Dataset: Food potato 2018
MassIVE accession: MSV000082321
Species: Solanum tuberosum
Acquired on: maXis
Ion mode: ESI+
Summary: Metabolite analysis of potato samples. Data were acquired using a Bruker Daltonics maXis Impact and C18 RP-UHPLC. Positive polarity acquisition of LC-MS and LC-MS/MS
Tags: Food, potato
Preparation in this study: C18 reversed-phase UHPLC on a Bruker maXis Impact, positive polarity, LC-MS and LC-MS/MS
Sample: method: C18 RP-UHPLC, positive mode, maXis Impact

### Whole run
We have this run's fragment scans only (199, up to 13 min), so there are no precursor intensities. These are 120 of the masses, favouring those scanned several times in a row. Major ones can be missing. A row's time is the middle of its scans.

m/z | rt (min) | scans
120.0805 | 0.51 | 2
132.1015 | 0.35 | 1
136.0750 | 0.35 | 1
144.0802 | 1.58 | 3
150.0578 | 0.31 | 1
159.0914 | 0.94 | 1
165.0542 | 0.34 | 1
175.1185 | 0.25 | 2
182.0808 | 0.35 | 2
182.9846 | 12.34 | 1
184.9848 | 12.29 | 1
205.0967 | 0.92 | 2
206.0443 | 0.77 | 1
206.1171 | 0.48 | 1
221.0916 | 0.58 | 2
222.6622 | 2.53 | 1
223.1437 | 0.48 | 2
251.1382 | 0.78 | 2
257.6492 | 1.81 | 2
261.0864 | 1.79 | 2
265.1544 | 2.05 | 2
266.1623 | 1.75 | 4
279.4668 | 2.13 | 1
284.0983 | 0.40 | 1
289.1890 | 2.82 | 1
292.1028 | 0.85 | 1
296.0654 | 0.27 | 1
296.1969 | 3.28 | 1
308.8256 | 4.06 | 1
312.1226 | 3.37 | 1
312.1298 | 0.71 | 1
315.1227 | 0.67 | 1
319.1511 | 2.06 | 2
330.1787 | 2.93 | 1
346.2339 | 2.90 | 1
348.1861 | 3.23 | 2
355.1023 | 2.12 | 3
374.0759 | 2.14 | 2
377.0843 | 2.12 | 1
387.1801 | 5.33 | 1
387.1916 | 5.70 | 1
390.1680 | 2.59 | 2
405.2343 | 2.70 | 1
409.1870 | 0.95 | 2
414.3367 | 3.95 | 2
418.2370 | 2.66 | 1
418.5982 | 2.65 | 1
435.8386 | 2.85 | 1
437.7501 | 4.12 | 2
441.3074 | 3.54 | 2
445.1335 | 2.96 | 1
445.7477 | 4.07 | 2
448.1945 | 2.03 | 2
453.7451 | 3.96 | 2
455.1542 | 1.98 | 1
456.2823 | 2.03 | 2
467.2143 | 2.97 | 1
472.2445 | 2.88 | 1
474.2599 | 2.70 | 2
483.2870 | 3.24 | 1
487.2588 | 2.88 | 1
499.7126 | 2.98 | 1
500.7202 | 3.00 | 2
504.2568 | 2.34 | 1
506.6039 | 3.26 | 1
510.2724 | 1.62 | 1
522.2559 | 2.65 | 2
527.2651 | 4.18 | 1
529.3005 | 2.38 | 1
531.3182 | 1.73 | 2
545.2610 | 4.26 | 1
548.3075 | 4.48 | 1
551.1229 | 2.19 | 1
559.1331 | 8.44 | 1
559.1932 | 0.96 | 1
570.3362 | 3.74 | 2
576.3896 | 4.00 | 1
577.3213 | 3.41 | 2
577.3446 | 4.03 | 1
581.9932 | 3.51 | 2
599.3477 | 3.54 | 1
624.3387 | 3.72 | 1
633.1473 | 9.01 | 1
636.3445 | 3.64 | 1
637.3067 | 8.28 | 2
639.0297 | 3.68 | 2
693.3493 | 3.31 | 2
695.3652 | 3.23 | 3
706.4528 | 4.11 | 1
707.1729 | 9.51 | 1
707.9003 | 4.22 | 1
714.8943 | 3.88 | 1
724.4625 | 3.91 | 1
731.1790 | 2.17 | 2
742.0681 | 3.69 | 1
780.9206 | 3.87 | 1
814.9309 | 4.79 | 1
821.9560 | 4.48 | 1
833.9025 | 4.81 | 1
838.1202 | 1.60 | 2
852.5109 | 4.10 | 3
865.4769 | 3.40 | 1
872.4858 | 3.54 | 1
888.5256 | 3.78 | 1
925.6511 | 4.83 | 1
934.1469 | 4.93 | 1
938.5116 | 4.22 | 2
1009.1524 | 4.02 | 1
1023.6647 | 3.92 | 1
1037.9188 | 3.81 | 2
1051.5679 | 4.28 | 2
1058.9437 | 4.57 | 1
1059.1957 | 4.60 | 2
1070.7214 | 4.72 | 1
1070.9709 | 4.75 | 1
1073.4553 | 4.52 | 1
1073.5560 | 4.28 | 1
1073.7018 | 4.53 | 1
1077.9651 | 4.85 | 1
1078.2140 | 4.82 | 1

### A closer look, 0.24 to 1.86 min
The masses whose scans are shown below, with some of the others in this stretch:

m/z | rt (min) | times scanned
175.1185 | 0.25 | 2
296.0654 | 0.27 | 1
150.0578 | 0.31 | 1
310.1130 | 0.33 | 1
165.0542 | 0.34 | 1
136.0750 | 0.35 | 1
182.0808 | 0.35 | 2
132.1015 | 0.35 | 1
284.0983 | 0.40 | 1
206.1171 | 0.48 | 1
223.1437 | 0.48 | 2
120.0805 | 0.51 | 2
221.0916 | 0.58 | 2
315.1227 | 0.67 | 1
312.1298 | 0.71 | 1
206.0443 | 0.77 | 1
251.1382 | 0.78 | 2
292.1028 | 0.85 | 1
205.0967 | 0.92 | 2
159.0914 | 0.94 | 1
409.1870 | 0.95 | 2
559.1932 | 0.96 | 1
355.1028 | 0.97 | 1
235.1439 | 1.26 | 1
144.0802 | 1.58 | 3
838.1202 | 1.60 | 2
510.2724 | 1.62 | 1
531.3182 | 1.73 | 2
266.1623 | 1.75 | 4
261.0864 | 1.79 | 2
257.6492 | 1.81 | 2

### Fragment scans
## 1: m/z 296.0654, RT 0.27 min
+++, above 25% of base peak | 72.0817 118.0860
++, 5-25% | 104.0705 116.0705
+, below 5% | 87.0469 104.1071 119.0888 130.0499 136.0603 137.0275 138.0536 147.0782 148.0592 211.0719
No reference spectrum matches. No formula scored well. Low-mass fragments fit 118.0860 C5H12NO2+, 116.0705 C5H10NO2+, 104.0705 C4H10NO2+.

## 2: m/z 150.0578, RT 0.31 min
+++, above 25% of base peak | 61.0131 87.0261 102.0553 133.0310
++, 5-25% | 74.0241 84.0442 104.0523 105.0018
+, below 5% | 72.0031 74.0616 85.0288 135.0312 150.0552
Methionine, CSCCC(N)C(=O)O; C5H11NO2S, [M+H]+. No standard was run.
Assigned peaks:
  133.0310 = C5H9O2S+ loss of NH3
  104.0523 = C4H10NS+ loss of CH2O2
  102.0553 = C4H8NO2+ loss of CH4S
  87.0261 = C4H7S+ loss of CH5NO2
  84.0442 = C4H6NO+
  74.0241 = C2H4NO2+ loss of C3H8S
Candidates for C5H11NO2S [M+H]+, with the chance of each:
  Methionine, CSCCC(N)C(=O)O: 96%
  other: 4%

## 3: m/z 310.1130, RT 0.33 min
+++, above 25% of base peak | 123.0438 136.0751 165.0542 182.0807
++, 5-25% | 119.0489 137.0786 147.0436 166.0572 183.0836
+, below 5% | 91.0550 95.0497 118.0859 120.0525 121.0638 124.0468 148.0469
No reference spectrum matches. No formula scored well.

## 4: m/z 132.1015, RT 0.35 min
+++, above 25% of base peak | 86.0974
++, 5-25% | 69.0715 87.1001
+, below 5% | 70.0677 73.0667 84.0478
Best ion formula, uncertain: C6H14NO2+. A better scan would help confirm this.

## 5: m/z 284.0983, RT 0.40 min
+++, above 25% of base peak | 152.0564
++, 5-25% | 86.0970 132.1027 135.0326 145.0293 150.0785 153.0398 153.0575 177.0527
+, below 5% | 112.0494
Likely formula C10H13N5O5 ([M+H]+, ion C10H14N5O5+). Likely class: Purine nucleosides.
Assigned peaks:
  153.0398 = C5H5N4O2+
  152.0564 = C5H6N5O+
  112.0494 = C4H6N3O+
Candidates for C10H13N5O5 [M+H]+, with the chance of each:
  Guanosine, Nc1nc2c(ncn2C2OC(CO)C(O)C2O)c(=O)[nH]1: 41%
  other: 59%

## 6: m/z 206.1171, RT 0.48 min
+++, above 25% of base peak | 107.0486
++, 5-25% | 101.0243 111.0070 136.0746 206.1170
Likely formula C12H15NO2 ([M+H]+, ion C12H16NO2+).
Assigned peaks:
  206.1170 = precursor
  136.0746 = C8H10NO+ loss of C4H6O
  107.0486 = C7H7O+ loss of C5H9NO

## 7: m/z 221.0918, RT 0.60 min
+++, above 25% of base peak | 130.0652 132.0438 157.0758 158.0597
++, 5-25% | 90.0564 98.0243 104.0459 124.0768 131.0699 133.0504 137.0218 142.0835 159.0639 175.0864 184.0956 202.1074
Likely formula C11H12N2O3 ([M+H]+, ion C11H13N2O3+).
Assigned peaks:
  175.0864 = C10H11N2O+ loss of CH2O2
  158.0597 = C10H8NO+ loss of CH5NO2
  157.0758 = C10H9N2+ loss of CH2O2 + H2O
  132.0438 = C8H6NO+ loss of C3H7NO2
  130.0652 = C9H8N+ loss of C2H5NO3
  98.0243 = C4H4NO2+
Candidates for C11H12N2O3 [M+H]+, with the chance of each:
  Oxindolylalanine, NC(CC1C(=O)Nc2ccccc21)C(=O)O: 39%
  2-amino-3-(3-hydroxyindol-3-yl)propanoic acid, NC(CC1(O)C=Nc2ccccc21)C(=O)O: 5%
  2-(3-amino-2-oxo-3,4-dihydro-1H-quinolin-4-yl)acetic acid, NC1C(=O)Nc2ccccc2C1CC(=O)O: 4%
  NC1CC2(O)C(O)c3ccccc3N2C1=O (in silico): 3%
  other: 49%

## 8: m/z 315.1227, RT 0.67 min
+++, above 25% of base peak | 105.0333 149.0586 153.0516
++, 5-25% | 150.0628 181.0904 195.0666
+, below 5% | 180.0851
Tentatively Diethylene glycol dibenzoate, O=C(OCCOCCOC(=O)c1ccccc1)c1ccccc1 (C18H18O5, [M+H]+). Likely class: Benzene and substituted derivatives.
Assigned peaks:
  149.0586 = C9H9O2+
  105.0333 = C7H5O+
Candidates for C18H18O5 [M+H]+, with the chance of each:
  Diethylene glycol dibenzoate, O=C(OCCOCCOC(=O)c1ccccc1)c1ccccc1: 62%
  2-phenyl-2-[(2-phenyl-1,3-dioxolan-2-yl)oxy]-1,3-dioxolane, c1ccc(C2(OC3(c4ccccc4)OCCO3)OCCO2)cc1: 3%
  other: 35%

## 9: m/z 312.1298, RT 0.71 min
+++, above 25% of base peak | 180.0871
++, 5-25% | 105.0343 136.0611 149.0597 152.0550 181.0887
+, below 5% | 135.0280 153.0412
Likely formula C12H17N5O5 ([M+H]+, ion C12H18N5O5+).
Assigned peaks:
  180.0871 = C7H10N5O+
  152.0550 = C4H10NO5+
  149.0597 = C9H9O2+
  136.0611 = C5H6N5+
  135.0280 = C4H7O5+

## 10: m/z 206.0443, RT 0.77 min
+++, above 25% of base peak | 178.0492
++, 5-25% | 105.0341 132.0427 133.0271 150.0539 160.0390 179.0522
Tentatively xanthurenic acid, O=C(O)c1cc(O)c2cccc(O)c2n1 (C10H7NO4, [M+H]+).
Assigned peaks:
  178.0492 = C9H8NO3+ loss of CO
  160.0390 = C9H6NO2+ loss of CH2O2
  150.0539 = C8H8NO2+ loss of C2O2
  133.0271 = C8H5O2+ loss of C2H3NO2
  105.0341 = C7H5O+
Candidates for C10H7NO4 [M+H]+, with the chance of each:
  xanthurenic acid, O=C(O)c1cc(O)c2cccc(O)c2n1: 66%
  6-hydroxykynurenic acid, O=C(O)c1cc(=O)c2cc(O)ccc2[nH]1: 4%
  other: 30%

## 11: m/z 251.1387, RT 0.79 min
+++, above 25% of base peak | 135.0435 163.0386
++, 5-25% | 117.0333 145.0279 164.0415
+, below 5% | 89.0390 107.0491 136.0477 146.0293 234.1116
[M+H]+ of C13H18N2O3, probably Caffeoyl putrescin, NCCCCNC(=O)C=Cc1ccc(O)c(O)c1. Likely class: Cinnamic acids and derivatives.
Assigned peaks:
  163.0386 = C9H7O3+ caffeoyl acylium
  135.0435 = C8H7O2+ (*C=Cc1ccc(O)c(O)c1)
  117.0333 = C8H5O+
Candidates for C13H18N2O3 [M+H]+, with the chance of each:
  Caffeoyl putrescin, NCCCCNC(=O)C=Cc1ccc(O)c(O)c1: 88%
  other: 12%

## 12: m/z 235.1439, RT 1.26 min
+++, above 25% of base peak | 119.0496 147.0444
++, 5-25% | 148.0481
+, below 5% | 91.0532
Tentatively Coumaroyl putrescin, NCCCCNC(=O)C=Cc1ccc(O)cc1 (C13H18N2O2, [M+H]+). Likely class: Cinnamic acids and derivatives.
Assigned peaks:
  147.0444 = C9H7O2+ loss of C4H12N2
  119.0496 = C8H7O+
  91.0532 = C7H7+
Candidates for C13H18N2O2 [M+H]+, with the chance of each:
  Coumaroyl putrescin, NCCCCNC(=O)C=Cc1ccc(O)cc1: 58%
  other: 42%

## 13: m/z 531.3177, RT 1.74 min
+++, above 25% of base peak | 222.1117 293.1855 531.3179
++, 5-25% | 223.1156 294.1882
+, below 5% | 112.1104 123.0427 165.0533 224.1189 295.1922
[M+H]+ of C28H42N4O6, probably Kukoamine A, O=C(CCc1ccc(O)c(O)c1)NCCCNCCCCNCCCNC(=O)CCc1ccc(O)c(O)c1. Likely class: Phenols.
Assigned peaks:
  531.3179 = precursor
  293.1855 = C16H25N2O3+ (*CCCCNCCCNC(=O)CCc1ccc(O)c(O)c1)
  222.1117 = C12H16NO3+ (*CCCNC(=O)CCc1ccc(O)c(O)c1)
  165.0533 = C9H9O3+ (*C(=O)CCc1ccc(O)c(O)c1)
Candidates for C28H42N4O6 [M+H]+, with the chance of each:
  Kukoamine A, O=C(CCc1ccc(O)c(O)c1)NCCCNCCCCNCCCNC(=O)CCc1ccc(O)c(O)c1: 80%
  Kukoamine B, NCCCN(CCCCNCCCNC(=O)CCc1ccc(O)c(O)c1)C(=O)CCc1ccc(O)c(O)c1: 14%
  other: 6%

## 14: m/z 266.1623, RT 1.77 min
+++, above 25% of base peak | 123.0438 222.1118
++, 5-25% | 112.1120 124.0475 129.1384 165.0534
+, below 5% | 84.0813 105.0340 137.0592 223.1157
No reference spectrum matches. Candidate ion formulas, none certain: C12H20N5O2+, score 0.09. Low-mass fragments fit 129.1384 C7H17N2+, 112.1120 C7H14N+.

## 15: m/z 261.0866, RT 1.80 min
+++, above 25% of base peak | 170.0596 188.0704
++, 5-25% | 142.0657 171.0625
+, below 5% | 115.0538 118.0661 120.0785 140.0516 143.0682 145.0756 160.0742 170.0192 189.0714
Tentatively O=C(O)C1Cc2c([nH]c3ccccc23)C(C(=O)O)N1 (C13H12N2O4, [M+H]+).
Assigned peaks:
  188.0704 = C11H10NO2+ loss of C2H3NO2
  170.0596 = C11H8NO+ loss of C2H5NO3
  142.0657 = C10H8N+
Candidates for C13H12N2O4 [M+H]+, with the chance of each:
  O=C(O)C1Cc2c([nH]c3ccccc23)C(C(=O)O)N1: 59%
  other: 41%

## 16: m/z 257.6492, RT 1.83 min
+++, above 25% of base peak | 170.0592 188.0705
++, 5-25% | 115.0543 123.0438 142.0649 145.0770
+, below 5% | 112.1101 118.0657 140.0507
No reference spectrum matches. No formula scored well.

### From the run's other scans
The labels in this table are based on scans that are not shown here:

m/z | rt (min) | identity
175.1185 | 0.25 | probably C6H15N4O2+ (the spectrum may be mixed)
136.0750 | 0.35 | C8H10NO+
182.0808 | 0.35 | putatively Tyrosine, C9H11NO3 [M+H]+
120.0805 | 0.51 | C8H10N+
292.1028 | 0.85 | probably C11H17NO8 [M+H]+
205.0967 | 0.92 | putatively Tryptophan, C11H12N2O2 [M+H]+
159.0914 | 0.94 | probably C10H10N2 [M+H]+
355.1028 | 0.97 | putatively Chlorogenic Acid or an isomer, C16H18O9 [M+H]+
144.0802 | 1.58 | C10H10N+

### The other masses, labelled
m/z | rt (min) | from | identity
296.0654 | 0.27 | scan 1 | unassigned
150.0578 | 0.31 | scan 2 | Methionine, C5H11NO2S [M+H]+
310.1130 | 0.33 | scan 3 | unassigned
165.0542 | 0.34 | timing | probably [M+H-NH3]+ of the molecule that gives 182.0808 (putatively Tyrosine)
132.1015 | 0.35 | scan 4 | tentatively C6H14NO2+
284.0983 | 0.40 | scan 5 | probably C10H13N5O5 [M+H]+
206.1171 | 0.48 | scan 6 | probably C12H15NO2 [M+H]+
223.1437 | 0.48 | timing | probably [M+NH4]+ of the molecule that gives 206.1171 (C12H15NO2)
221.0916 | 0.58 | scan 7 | probably C11H12N2O3 [M+H]+
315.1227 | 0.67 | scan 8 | tentatively Diethylene glycol dibenzoate, C18H18O5 [M+H]+, usually a lab contaminant
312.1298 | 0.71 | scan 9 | probably C12H17N5O5 [M+H]+
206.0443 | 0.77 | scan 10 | tentatively xanthurenic acid, C10H7NO4 [M+H]+
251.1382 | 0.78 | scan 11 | likely Caffeoyl putrescin, C13H18N2O3 [M+H]+
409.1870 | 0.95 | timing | probably [2M+H]+ of the molecule that gives 205.0967 (putatively Tryptophan)
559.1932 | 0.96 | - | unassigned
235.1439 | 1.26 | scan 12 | tentatively Coumaroyl putrescin, C13H18N2O2 [M+H]+
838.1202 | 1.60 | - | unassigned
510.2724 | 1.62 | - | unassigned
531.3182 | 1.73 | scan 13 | likely Kukoamine A, C28H42N4O6 [M+H]+
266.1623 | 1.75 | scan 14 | unassigned
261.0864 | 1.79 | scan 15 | tentatively O=C(O)C1Cc2c([nH]c3ccccc23)C(C(=O)O)N1, C13H12N2O4 [M+H]+
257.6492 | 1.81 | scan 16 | unassigned

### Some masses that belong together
- At 0.35 min, 2 masses probably come from one molecule, putatively Tyrosine (C9H11NO3): 182.0808 [M+H]+ and 165.0542 [M+H-NH3]+.
- At 0.48 min, 2 masses probably come from one molecule, C12H15NO2: 206.1171 [M+H]+ and 223.1437 [M+NH4]+.
- At 0.92 min, 2 masses probably come from one molecule, putatively Tryptophan (C11H12N2O2): 205.0967 [M+H]+ and 409.1870 [2M+H]+.